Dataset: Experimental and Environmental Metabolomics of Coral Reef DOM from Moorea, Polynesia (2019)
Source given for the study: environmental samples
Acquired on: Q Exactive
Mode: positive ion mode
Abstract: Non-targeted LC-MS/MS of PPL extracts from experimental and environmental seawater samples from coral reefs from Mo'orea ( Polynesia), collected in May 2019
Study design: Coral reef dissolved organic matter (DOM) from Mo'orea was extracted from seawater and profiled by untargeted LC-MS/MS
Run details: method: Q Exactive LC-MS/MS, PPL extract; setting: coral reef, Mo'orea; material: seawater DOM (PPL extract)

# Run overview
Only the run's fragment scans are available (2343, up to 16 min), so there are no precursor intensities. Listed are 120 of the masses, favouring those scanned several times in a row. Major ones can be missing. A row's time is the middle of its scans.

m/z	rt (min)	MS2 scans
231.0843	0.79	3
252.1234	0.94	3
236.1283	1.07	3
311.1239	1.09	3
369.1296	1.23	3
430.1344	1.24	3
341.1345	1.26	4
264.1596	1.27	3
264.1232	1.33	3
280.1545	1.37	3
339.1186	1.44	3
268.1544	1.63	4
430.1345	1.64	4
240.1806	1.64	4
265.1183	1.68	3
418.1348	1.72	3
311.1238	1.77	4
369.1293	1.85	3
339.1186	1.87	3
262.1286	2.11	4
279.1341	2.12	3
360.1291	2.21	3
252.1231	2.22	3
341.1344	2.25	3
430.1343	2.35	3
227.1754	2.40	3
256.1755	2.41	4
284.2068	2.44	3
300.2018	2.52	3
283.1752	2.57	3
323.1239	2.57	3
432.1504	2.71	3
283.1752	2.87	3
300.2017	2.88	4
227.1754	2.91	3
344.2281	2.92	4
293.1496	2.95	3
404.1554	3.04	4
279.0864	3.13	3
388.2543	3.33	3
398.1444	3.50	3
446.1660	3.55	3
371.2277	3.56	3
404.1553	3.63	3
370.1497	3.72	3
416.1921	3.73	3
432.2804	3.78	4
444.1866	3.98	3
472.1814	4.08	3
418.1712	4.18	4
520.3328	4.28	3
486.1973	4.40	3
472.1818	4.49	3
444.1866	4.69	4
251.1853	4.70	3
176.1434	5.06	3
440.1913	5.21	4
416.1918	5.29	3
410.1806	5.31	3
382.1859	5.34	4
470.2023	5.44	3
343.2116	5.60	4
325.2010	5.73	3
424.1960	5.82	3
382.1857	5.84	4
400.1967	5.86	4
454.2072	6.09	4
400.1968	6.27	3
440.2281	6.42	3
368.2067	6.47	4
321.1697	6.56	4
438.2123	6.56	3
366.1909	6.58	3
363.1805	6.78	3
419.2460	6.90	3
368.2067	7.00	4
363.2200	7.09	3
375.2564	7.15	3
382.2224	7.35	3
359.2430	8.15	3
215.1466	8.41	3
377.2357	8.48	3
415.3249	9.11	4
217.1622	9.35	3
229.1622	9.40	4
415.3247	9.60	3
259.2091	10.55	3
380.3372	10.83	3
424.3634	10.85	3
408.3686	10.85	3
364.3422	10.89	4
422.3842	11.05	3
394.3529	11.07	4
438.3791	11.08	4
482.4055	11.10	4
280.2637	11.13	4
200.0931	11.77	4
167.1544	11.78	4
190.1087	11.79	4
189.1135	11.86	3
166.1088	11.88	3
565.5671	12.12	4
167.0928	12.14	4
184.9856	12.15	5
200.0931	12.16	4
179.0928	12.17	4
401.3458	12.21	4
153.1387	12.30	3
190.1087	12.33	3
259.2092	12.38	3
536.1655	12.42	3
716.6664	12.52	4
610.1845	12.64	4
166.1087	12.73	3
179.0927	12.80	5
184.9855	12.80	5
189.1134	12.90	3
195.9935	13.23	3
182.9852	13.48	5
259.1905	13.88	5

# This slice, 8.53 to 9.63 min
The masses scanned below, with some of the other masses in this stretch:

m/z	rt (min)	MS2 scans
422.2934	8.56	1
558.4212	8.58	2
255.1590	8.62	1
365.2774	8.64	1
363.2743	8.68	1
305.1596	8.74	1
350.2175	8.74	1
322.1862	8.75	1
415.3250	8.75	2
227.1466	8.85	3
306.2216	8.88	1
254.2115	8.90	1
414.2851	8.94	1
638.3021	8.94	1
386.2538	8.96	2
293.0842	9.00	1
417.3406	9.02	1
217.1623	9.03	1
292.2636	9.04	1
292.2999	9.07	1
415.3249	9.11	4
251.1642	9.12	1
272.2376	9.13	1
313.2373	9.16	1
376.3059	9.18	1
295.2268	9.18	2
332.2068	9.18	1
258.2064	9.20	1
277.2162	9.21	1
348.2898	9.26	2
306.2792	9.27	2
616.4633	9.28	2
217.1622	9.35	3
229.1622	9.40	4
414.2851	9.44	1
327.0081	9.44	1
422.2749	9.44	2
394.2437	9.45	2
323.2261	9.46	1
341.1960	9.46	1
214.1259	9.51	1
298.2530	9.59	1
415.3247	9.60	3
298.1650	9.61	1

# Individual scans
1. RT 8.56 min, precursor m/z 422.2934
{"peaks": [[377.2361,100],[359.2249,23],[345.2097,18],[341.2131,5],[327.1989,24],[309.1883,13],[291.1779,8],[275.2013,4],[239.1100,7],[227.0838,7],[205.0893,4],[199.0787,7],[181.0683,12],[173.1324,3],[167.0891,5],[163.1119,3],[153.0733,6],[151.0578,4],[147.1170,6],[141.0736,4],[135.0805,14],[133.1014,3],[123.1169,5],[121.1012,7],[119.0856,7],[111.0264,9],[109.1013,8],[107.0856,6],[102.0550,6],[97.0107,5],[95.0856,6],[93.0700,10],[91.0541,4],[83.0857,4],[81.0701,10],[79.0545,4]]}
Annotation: Mass differences fit C2H7N to 377.2361. Formula candidates: C21H44NO5S+, score 0.61. If C21H44NO5S+: fragment formulas: 377.2361 C19H37O5S+, 359.2249 C19H35O4S+, 345.2097 C18H33O4S+, 327.1989 C18H31O3S+, 309.1883 C18H29O2S+, 291.1779 C18H27OS+, 275.2013 C18H27O2+, 205.0893 C9H17O3S+, 199.0787 C10H15O2S+, 181.0683 C10H13OS+, 167.0891 C10H15S+, 153.0733 C9H13S+, 151.0578 C9H11S+, 147.1170 C11H15+, 135.0805 C9H11O+, 123.1169 C9H15+, 121.1012 C9H13+, 119.0856 C9H11+, 111.0264 C6H7S+, 109.1013 C8H13+, 107.0856 C8H11+, 102.0550 C4H8NO2+, 97.0107 C5H5S+, 95.0856 C7H11+, 93.0700 C7H9+, 83.0857 C6H11+, 81.0701 C6H9+, 79.0545 C6H7+. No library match.

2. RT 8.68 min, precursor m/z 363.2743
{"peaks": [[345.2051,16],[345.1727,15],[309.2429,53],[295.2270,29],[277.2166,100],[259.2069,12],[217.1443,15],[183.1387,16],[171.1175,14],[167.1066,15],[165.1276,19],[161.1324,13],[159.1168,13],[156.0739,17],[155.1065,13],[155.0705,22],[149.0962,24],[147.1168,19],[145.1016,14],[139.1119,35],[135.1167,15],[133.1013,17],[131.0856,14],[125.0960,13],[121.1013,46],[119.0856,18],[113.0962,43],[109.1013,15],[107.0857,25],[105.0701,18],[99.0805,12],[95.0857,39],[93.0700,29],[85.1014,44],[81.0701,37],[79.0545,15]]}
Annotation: Tentatively methyl 9,10,12,13-tetrahydroxyoctadecanoate, CCCCCC(O)C(O)CC(O)C(O)CCCCCCCC(=O)OC or a related isomer (C19H38O6, [M+H]+). Confidence 0.51.
Fragment ions:
79.0545 C6H7+
81.0701 C6H9+
85.1014 C6H13+
93.0700 C7H9+
95.0857 C7H11+
99.0805 C6H11O+
105.0701 C8H9+
107.0857 C8H11+
109.1013 C8H13+
113.0962 C7H13O+
119.0856 C9H11+
121.1013 C9H13+
125.0960 C8H13O+
131.0856 C10H11+
133.1013 C10H13+
135.1167 C10H15+
139.1119 C9H15O+
145.1016 C11H13+
147.1168 C11H15+
149.0962 C10H13O+
155.0705 C8H11O3+
155.1065 C9H15O2+
159.1168 C12H15+
161.1324 C12H17+
165.1276 C11H17O+
167.1066 C10H15O2+
171.1175 C13H15+
183.1387 C11H19O2+
217.1443 C11H21O4+ (C8H18O2 lost)
277.2166 C18H29O2+
295.2270 C18H31O3+
309.2429 C19H33O3+ (3 H2O lost)
Candidates for C19H38O6 [M+H]+, with the chance of each:
methyl 9,10,12,13-tetrahydroxyoctadecanoate, CCCCCC(O)C(O)CC(O)C(O)CCCCCCCC(=O)OC, p=22%
not listed, p=78%

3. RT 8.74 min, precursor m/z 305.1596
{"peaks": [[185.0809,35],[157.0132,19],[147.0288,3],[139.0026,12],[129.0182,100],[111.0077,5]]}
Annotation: Tentatively 5-butoxy-3-butoxycarbonyl-3-hydroxy-5-oxopentanoic acid, CCCCOC(=O)CC(O)(CC(=O)O)C(=O)OCCCC or a related isomer (C14H24O7, [M+H]+). Confidence 0.52. Likely class: Carboxylic acids and derivatives.
Fragment ions:
111.0077 C5H3O3+
129.0182 C5H5O4+ (C9H20O3 lost)
157.0132 C6H5O5+
185.0809 C9H13O4+ (C5H12O3 lost)
Candidates for C14H24O7 [M+H]+, with the chance of each:
5-butoxy-3-butoxycarbonyl-3-hydroxy-5-oxopentanoic acid, CCCCOC(=O)CC(O)(CC(=O)O)C(=O)OCCCC, p=31%
1,3-Dibutyl citrate, CCCCOC(=O)CC(O)(CC(=O)OCCCC)C(=O)O, p=22%
CCCCOC(=O)CC(O)(CC(=O)OCC)C(=O)OCC, p=3%
not listed, p=44%

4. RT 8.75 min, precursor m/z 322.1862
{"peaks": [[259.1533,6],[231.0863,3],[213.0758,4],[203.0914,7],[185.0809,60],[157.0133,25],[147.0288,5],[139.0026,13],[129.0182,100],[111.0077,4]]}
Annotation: Comes out with scan 3, and the two masses fit one molecule, C14H24O7, as [M+H]+ there and [M+NH4]+ here. Without that clue: Tentatively 1,3-Dibutyl citrate, CCCCOC(=O)CC(O)(CC(=O)OCCCC)C(=O)O or a related isomer (C14H24O7, [M+NH4]+). Confidence 0.51. Likely class: Carboxylic acids and derivatives.
Fragment ions:
111.0077 C5H3O3+
129.0182 C5H5O4+
147.0288 C5H7O5+ (C9H21NO2 lost)
157.0133 C6H5O5+
203.0914 C9H15O5+ (C5H13NO2 lost)
259.1533 C13H23O5+ (CH5NO2 lost)
Candidates for C14H24O7 [M+NH4]+, with the chance of each:
1,3-Dibutyl citrate, CCCCOC(=O)CC(O)(CC(=O)OCCCC)C(=O)O, p=28%
5-butoxy-3-butoxycarbonyl-3-hydroxy-5-oxopentanoic acid, CCCCOC(=O)CC(O)(CC(=O)O)C(=O)OCCCC, p=9%
not listed, p=63%

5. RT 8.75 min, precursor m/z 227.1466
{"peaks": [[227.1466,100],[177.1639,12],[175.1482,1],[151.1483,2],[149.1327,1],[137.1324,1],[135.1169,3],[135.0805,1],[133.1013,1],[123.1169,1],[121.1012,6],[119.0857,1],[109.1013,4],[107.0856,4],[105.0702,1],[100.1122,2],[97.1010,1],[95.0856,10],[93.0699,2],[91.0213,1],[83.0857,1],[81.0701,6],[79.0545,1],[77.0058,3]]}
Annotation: Likely formula C13H22OS ([M+H]+, ion C13H23OS+). Confidence 0.88.
Fragment ions:
77.0058 C2H5OS+ (C11H18 lost)
79.0545 C6H7+ (C7H16OS lost)
81.0701 C6H9+ (C7H14OS lost)
83.0857 C6H11+ (C7H12OS lost)
91.0213 C3H7OS+ (C10H16 lost)
93.0699 C7H9+ (C6H14OS lost)
95.0856 C7H11+ (C6H12OS lost)
97.1010 C7H13+ (C6H10OS lost)
105.0702 C8H9+
107.0856 C8H11+ (C5H12OS lost)
109.1013 C8H13+ (C5H10OS lost)
119.0857 C9H11+
121.1012 C9H13+ (C4H10OS lost)
123.1169 C9H15+ (C4H8OS lost)
133.1013 C10H13+
135.0805 C9H11O+
135.1169 C10H15+ (C3H8OS lost)
137.1324 C10H17+ (C3H6OS lost)
149.1327 C11H17+ (C2H6OS lost)
151.1483 C11H19+ (C2H4OS lost)
175.1482 C13H19+
177.1639 C13H21+ (H2OS lost)
227.1466 C13H23OS+ precursor

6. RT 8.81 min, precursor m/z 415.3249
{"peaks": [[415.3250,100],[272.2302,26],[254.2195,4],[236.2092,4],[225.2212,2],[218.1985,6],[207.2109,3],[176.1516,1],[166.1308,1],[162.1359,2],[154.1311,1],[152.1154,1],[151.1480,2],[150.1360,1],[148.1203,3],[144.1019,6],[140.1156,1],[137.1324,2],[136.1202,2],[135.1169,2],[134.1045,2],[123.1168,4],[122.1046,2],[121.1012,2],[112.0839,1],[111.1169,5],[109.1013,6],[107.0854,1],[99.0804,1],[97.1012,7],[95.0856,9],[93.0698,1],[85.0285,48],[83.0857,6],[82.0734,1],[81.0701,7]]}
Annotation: Low-mass fragments fit 144.1019 C7H14NO2+, 123.1168 C9H15+, 111.1169 C8H15+, 109.1013 C8H13+, 97.1012 C7H13+, 95.0856 C7H11+, 85.0285 C4H5O2+, 83.0857 C6H11+, 81.0701 C6H9+. No formula scored well. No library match.

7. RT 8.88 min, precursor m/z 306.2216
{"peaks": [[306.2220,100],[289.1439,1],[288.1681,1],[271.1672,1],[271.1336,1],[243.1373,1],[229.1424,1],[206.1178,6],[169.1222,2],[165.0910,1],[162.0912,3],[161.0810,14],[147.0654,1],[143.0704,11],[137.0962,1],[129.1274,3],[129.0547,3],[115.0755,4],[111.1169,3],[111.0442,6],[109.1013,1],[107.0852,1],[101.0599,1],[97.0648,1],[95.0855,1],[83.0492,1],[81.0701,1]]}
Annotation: Low-mass fragments fit 129.1274 C8H17O+, 115.0755 C6H11O2+, 111.1169 C8H15+, 109.1013 C8H13+, 101.0599 C5H9O2+, 83.0492 C5H7O+. No formula scored well. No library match.

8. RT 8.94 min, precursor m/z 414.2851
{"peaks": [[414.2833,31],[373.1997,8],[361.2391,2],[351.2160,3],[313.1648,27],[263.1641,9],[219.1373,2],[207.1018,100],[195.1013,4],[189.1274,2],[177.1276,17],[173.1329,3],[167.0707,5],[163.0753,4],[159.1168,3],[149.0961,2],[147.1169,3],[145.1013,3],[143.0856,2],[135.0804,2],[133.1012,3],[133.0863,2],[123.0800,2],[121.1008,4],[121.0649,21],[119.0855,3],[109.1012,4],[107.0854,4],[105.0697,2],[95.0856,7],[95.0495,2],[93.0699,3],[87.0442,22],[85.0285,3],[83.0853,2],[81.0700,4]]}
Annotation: Likely formula C22H36O6 ([M+NH4]+, ion C22H40NO6+). Confidence 0.75.
Fragment ions:
87.0442 C4H7O2+
95.0856 C7H11+
109.1012 C8H13+
121.0649 C8H9O+
163.0753 C10H11O2+
167.0707 C9H11O3+
177.1276 C12H17O+
207.1018 C12H15O3+
313.1648 C16H25O6+ (C6H15N lost)
414.2833 C22H40NO6+ precursor

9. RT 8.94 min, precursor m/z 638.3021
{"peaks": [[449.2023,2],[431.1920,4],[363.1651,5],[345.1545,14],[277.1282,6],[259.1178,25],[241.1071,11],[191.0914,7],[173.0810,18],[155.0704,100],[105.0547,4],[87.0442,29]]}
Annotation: Likely CC(O)CC(=O)OC(C)CC(=O)OC(C)CC(=O)OC(C)CC(=O)OC(C)CC(=O)OC(C)CC(=O)OC(C)CC(=O)O (C28H44O15, [M+NH4]+). Confidence 0.75. Likely class: Carboxylic acids and derivatives.
Fragment ions:
87.0442 C4H7O2+
105.0547 C4H9O3+
155.0704 C8H11O3+
173.0810 C8H13O4+
191.0914 C8H15O5+
241.1071 C12H17O5+
259.1178 C12H19O6+
277.1282 C12H21O7+
345.1545 C16H25O8+
363.1651 C16H27O9+
Candidates for C28H44O15 [M+NH4]+, with the chance of each:
CC(O)CC(=O)OC(C)CC(=O)OC(C)CC(=O)OC(C)CC(=O)OC(C)CC(=O)OC(C)CC(=O)OC(C)CC(=O)O, p=75%
not listed, p=25%

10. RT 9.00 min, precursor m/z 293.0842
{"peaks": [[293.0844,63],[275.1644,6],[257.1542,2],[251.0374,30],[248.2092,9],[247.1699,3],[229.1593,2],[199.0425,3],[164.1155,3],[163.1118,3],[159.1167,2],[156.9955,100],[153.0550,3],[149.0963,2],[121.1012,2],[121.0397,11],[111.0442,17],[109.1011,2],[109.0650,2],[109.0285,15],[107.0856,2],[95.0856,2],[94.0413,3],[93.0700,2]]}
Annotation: Tentatively 4-((4-Isopropoxyphenyl)sulfonyl)phenol, CC(C)Oc1ccc(S(=O)(=O)c2ccc(O)cc2)cc1 (C15H16O4S, [M+H]+). Confidence 0.53. Likely class: Benzene and substituted derivatives.
Fragment ions:
109.0285 C6H5O2+ (C9H12O2S lost)
111.0442 C6H7O2+ (C9H10O2S lost)
156.9955 C6H5O3S+ (C9H12O lost)
251.0374 C12H11O4S+ (C3H6 lost)
293.0844 C15H17O4S+ precursor
Candidates for C15H16O4S [M+H]+, with the chance of each:
4-((4-Isopropoxyphenyl)sulfonyl)phenol, CC(C)Oc1ccc(S(=O)(=O)c2ccc(O)cc2)cc1, p=53%
not listed, p=47%

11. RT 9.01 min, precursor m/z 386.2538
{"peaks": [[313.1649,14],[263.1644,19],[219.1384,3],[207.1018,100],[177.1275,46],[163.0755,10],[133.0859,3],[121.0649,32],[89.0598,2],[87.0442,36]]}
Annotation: Likely Cc1cc(CCC(=O)OCCOCCOCCO)cc(C(C)(C)C)c1O (C20H32O6, [M+NH4]+). Confidence 0.80. Likely class: Benzene and substituted derivatives.
Fragment ions:
87.0442 C4H7O2+
121.0649 C8H9O+
163.0755 C10H11O2+
177.1275 C12H17O+ (*Cc1cc(C)c(O)c(C(C)(C)C)c1)
207.1018 C12H15O3+
313.1649 C16H25O6+ (*c1cc(CCC(=O)OCCOCCOCCO)cc(C)c1O)
Candidates for C20H32O6 [M+NH4]+, with the chance of each:
Cc1cc(CCC(=O)OCCOCCOCCO)cc(C(C)(C)C)c1O, p=80%
not listed, p=20%

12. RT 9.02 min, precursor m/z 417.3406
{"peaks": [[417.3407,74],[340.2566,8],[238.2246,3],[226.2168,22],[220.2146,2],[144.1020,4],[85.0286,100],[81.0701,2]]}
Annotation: Probably CAR 16:0;O, C23H45NO5, as [M+H]+. The selected precursor is its M+1 isotope peak. Confidence 0.74.

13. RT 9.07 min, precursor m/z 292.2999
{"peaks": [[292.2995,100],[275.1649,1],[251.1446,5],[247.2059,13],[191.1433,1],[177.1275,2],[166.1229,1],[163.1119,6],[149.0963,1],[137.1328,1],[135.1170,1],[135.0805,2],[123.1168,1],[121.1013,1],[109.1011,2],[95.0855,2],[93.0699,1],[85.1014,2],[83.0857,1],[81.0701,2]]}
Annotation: Low-mass fragments fit 137.1328 C10H17+, 135.1170 C10H15+, 123.1168 C9H15+, 109.1011 C8H13+, 95.0855 C7H11+, 85.1014 C6H13+, 83.0857 C6H11+, 81.0701 C6H9+. No formula scored well. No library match.

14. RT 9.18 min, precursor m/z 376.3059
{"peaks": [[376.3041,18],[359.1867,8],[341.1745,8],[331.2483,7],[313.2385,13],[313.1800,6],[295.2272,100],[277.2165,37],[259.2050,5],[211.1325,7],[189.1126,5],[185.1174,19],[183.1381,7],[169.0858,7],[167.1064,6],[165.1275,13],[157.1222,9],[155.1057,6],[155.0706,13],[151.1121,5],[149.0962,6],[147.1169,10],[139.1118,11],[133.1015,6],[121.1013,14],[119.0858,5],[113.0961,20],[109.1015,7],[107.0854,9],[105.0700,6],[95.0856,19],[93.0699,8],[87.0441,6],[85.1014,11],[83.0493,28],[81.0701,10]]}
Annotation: Likely formula C20H38O5 ([M+NH4]+, ion C20H42NO5+). Confidence 0.79.
Fragment ions:
81.0701 C6H9+
83.0493 C5H7O+
85.1014 C6H13+
87.0441 C4H7O2+
93.0699 C7H9+
95.0856 C7H11+
105.0700 C8H9+
107.0854 C8H11+
109.1015 C8H13+
113.0961 C7H13O+
119.0858 C9H11+
121.1013 C9H13+
133.1015 C10H13+
139.1118 C9H15O+
147.1169 C11H15+
149.0962 C10H13O+
151.1121 C10H15O+
155.0706 C8H11O3+
157.1222 C9H17O2+
165.1275 C11H17O+
167.1064 C10H15O2+
169.0858 C9H13O3+
183.1381 C11H19O2+
185.1174 C10H17O3+
189.1126 C9H17O4+ (C11H25NO lost)
259.2050 C18H27O+
277.2165 C18H29O2+
295.2272 C18H31O3+
313.2385 C18H33O4+
331.2483 C18H35O5+ (C2H7N lost)
376.3041 C20H42NO5+ precursor

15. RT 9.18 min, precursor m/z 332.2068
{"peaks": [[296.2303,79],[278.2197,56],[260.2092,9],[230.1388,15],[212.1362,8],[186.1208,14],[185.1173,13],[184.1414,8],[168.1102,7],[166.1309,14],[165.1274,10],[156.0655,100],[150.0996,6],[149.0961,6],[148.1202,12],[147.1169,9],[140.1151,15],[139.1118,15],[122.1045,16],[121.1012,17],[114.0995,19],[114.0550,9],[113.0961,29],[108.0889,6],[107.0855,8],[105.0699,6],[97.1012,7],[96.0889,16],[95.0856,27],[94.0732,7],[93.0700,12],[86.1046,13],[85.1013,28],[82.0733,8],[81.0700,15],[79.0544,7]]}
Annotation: Likely formula C16H29NO6 ([M+H]+, ion C16H30NO6+). Confidence 0.87.
Fragment ions:
79.0544 C6H7+
81.0700 C6H9+
85.1013 C6H13+
93.0700 C7H9+
95.0856 C7H11+
97.1012 C7H13+
105.0699 C8H9+
107.0855 C8H11+
113.0961 C7H13O+
114.0550 C5H8NO2+
121.1012 C9H13+
139.1118 C9H15O+ (C7H15NO5 lost)
147.1169 C11H15+
149.0961 C10H13O+
156.0655 C7H10NO3+ (C9H20O3 lost)
165.1274 C11H17O+ (C5H13NO5 lost)
185.1173 C10H17O3+ (C6H13NO3 lost)
230.1388 C11H20NO4+ (C5H10O2 lost)

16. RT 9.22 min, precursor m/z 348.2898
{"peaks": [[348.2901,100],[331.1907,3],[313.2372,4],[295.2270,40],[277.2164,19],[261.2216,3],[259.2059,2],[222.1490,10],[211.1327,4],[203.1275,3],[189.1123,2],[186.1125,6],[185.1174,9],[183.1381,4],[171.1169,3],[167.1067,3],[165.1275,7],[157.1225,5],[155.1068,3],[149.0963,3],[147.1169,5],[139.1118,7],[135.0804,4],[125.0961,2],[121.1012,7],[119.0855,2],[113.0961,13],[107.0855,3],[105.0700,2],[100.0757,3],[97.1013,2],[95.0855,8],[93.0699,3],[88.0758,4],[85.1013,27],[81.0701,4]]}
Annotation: Composition C22H38NO2+; not identified further. Confidence 0.98. Likely class: Benzene and substituted derivatives. A better scan would help confirm this.
Fragment ions:
81.0701 C6H9+
85.1013 C6H13+
88.0758 C4H10NO+
93.0699 C7H9+
95.0855 C7H11+
97.1013 C7H13+
100.0757 C5H10NO+
105.0700 C8H9+
107.0855 C8H11+
113.0961 C7H13O+
119.0855 C9H11+
121.1012 C9H13+
125.0961 C8H13O+
135.0804 C9H11O+
139.1118 C9H15O+
147.1169 C11H15+
149.0963 C10H13O+ (C12H25NO lost)
155.1068 C9H15O2+ (C13H23N lost)
157.1225 C9H17O2+ (C13H21N lost)
165.1275 C11H17O+ (C11H21NO lost)
167.1067 C10H15O2+ (C12H23N lost)
171.1169 C13H15+
183.1381 C11H19O2+ (C11H19N lost)
222.1490 C13H20NO2+ (C9H18 lost)
259.2059 C18H27O+ (C4H11NO lost)
261.2216 C18H29O+ (C4H9NO lost)
277.2164 C18H29O2+ (C4H9N lost)
348.2901 C22H38NO2+ precursor

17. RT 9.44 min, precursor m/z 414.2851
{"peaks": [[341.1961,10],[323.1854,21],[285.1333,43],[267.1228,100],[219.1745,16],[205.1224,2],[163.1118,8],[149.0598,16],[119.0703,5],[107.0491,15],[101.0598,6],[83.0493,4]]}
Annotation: Composition C22H40NO6+; not identified further. Some main peaks are unassigned, so the spectrum may be mixed.

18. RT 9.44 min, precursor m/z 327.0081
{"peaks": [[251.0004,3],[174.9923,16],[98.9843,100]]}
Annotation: Best ion formula, uncertain: C9H19Cl3O4P+. Confidence 0.80.
Candidates for C9H18Cl3O4P [M+H]+, with the chance of each:
Tris(2-chloropropyl) phosphate, CC(Cl)COP(=O)(OCC(C)Cl)OCC(C)Cl, p=39%
Tris(1-chloro-2-propyl)phosphate, CC(CCl)OP(=O)(OC(C)CCl)OC(C)CCl, p=17%
bis(1-chloropropan-2-yl) 2-chloropropyl phosphate, CC(Cl)COP(=O)(OC(C)CCl)OC(C)CCl, p=6%
1-chloropropan-2-yl bis(2-chloropropyl) phosphate, CC(Cl)COP(=O)(OCC(C)Cl)OC(C)CCl, p=4%
Tris(3-chloropropyl) phosphate, O=P(OCCCCl)(OCCCCl)OCCCCl, p=4%
not listed, p=30%

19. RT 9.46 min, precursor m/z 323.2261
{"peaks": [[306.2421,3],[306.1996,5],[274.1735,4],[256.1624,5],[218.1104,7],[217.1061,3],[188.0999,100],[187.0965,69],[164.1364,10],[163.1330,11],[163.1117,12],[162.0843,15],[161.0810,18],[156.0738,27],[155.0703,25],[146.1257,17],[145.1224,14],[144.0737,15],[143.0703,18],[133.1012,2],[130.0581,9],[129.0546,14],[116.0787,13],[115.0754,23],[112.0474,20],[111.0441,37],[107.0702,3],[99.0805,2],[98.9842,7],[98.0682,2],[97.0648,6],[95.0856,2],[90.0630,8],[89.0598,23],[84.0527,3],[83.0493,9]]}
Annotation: Best ion formula, uncertain: C15H32NO6+. The selected precursor is its M+1 isotope peak.

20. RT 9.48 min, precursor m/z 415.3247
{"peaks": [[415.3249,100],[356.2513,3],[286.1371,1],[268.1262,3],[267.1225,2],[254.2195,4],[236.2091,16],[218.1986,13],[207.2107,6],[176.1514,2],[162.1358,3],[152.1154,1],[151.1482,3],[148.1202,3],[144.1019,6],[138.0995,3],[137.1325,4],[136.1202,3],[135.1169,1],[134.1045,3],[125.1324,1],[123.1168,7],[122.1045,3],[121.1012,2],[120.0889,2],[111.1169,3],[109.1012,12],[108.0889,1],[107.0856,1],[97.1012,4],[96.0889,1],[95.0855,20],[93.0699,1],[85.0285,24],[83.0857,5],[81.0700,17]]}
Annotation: Mass differences fit C3H9N to 356.2513. Low-mass fragments fit 151.1482 C11H19+, 144.1019 C7H14NO2+, 137.1325 C10H17+, 135.1169 C10H15+, 125.1324 C9H17+, 123.1168 C9H15+, 121.1012 C9H13+, 111.1169 C8H15+, 109.1012 C8H13+, 107.0856 C8H11+, 97.1012 C7H13+, 95.0855 C7H11+, 85.0285 C4H5O2+, 83.0857 C6H11+, 81.0700 C6H9+. No formula scored well. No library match.

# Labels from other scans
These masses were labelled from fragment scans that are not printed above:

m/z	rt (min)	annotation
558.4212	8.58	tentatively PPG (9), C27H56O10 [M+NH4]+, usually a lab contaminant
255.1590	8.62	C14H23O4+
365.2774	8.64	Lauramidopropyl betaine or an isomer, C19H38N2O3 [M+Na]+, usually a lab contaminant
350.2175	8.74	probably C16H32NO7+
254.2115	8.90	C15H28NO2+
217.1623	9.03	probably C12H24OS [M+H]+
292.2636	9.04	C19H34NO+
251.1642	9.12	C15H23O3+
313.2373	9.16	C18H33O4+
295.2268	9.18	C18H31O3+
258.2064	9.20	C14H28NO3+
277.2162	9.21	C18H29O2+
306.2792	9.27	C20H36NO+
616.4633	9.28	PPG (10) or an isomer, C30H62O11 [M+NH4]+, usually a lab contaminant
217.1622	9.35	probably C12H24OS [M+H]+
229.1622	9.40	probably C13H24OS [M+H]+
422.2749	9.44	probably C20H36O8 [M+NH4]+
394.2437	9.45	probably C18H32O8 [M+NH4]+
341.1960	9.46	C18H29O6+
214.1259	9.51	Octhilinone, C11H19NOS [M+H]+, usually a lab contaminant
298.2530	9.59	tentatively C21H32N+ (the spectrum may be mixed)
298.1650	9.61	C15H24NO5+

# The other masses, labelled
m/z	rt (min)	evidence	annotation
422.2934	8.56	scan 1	not assigned
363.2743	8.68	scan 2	tentatively methyl 9,10,12,13-tetrahydroxyoctadecanoate or an isomer, C19H38O6 [M+H]+
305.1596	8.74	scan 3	tentatively 5-butoxy-3-butoxycarbonyl-3-hydroxy-5-oxopentanoic acid or an isomer, C14H24O7 [M+H]+
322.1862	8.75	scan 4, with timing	tentatively 1,3-Dibutyl citrate or an isomer, C14H24O7 [M+NH4]+, usually a lab contaminant, though it may just be [M+NH4]+ of the molecule that gives 305.1596 (C14H24O7)
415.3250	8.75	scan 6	not assigned
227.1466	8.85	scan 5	probably C13H22OS [M+H]+
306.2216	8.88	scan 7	not assigned
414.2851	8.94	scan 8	probably C22H36O6 [M+NH4]+
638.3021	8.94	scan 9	likely CC(O)CC(=O)OC(C)CC(=O)OC(C)CC(=O)OC(C)CC(=O)OC(C)CC(=O)OC(C)CC(=O)OC(C)CC(=O)O, C28H44O15 [M+NH4]+, usually a lab contaminant
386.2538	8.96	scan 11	likely Cc1cc(CCC(=O)OCCOCCOCCO)cc(C(C)(C)C)c1O, C20H32O6 [M+NH4]+, usually a lab contaminant
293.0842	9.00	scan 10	tentatively 4-((4-Isopropoxyphenyl)sulfonyl)phenol, C15H16O4S [M+H]+, usually a lab contaminant
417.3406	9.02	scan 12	perhaps an isotope peak of C23H46NO5+
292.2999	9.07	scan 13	not assigned
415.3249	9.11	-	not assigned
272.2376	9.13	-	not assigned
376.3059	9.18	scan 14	probably C20H38O5 [M+NH4]+
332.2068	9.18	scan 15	probably C16H29NO6 [M+H]+
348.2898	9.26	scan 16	probably C22H38NO2+
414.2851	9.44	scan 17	probably C22H40NO6+ (the spectrum may be mixed)
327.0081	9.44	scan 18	tentatively C9H19Cl3O4P+
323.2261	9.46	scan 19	perhaps an isotope peak of C15H32NO6+
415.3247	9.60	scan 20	not assigned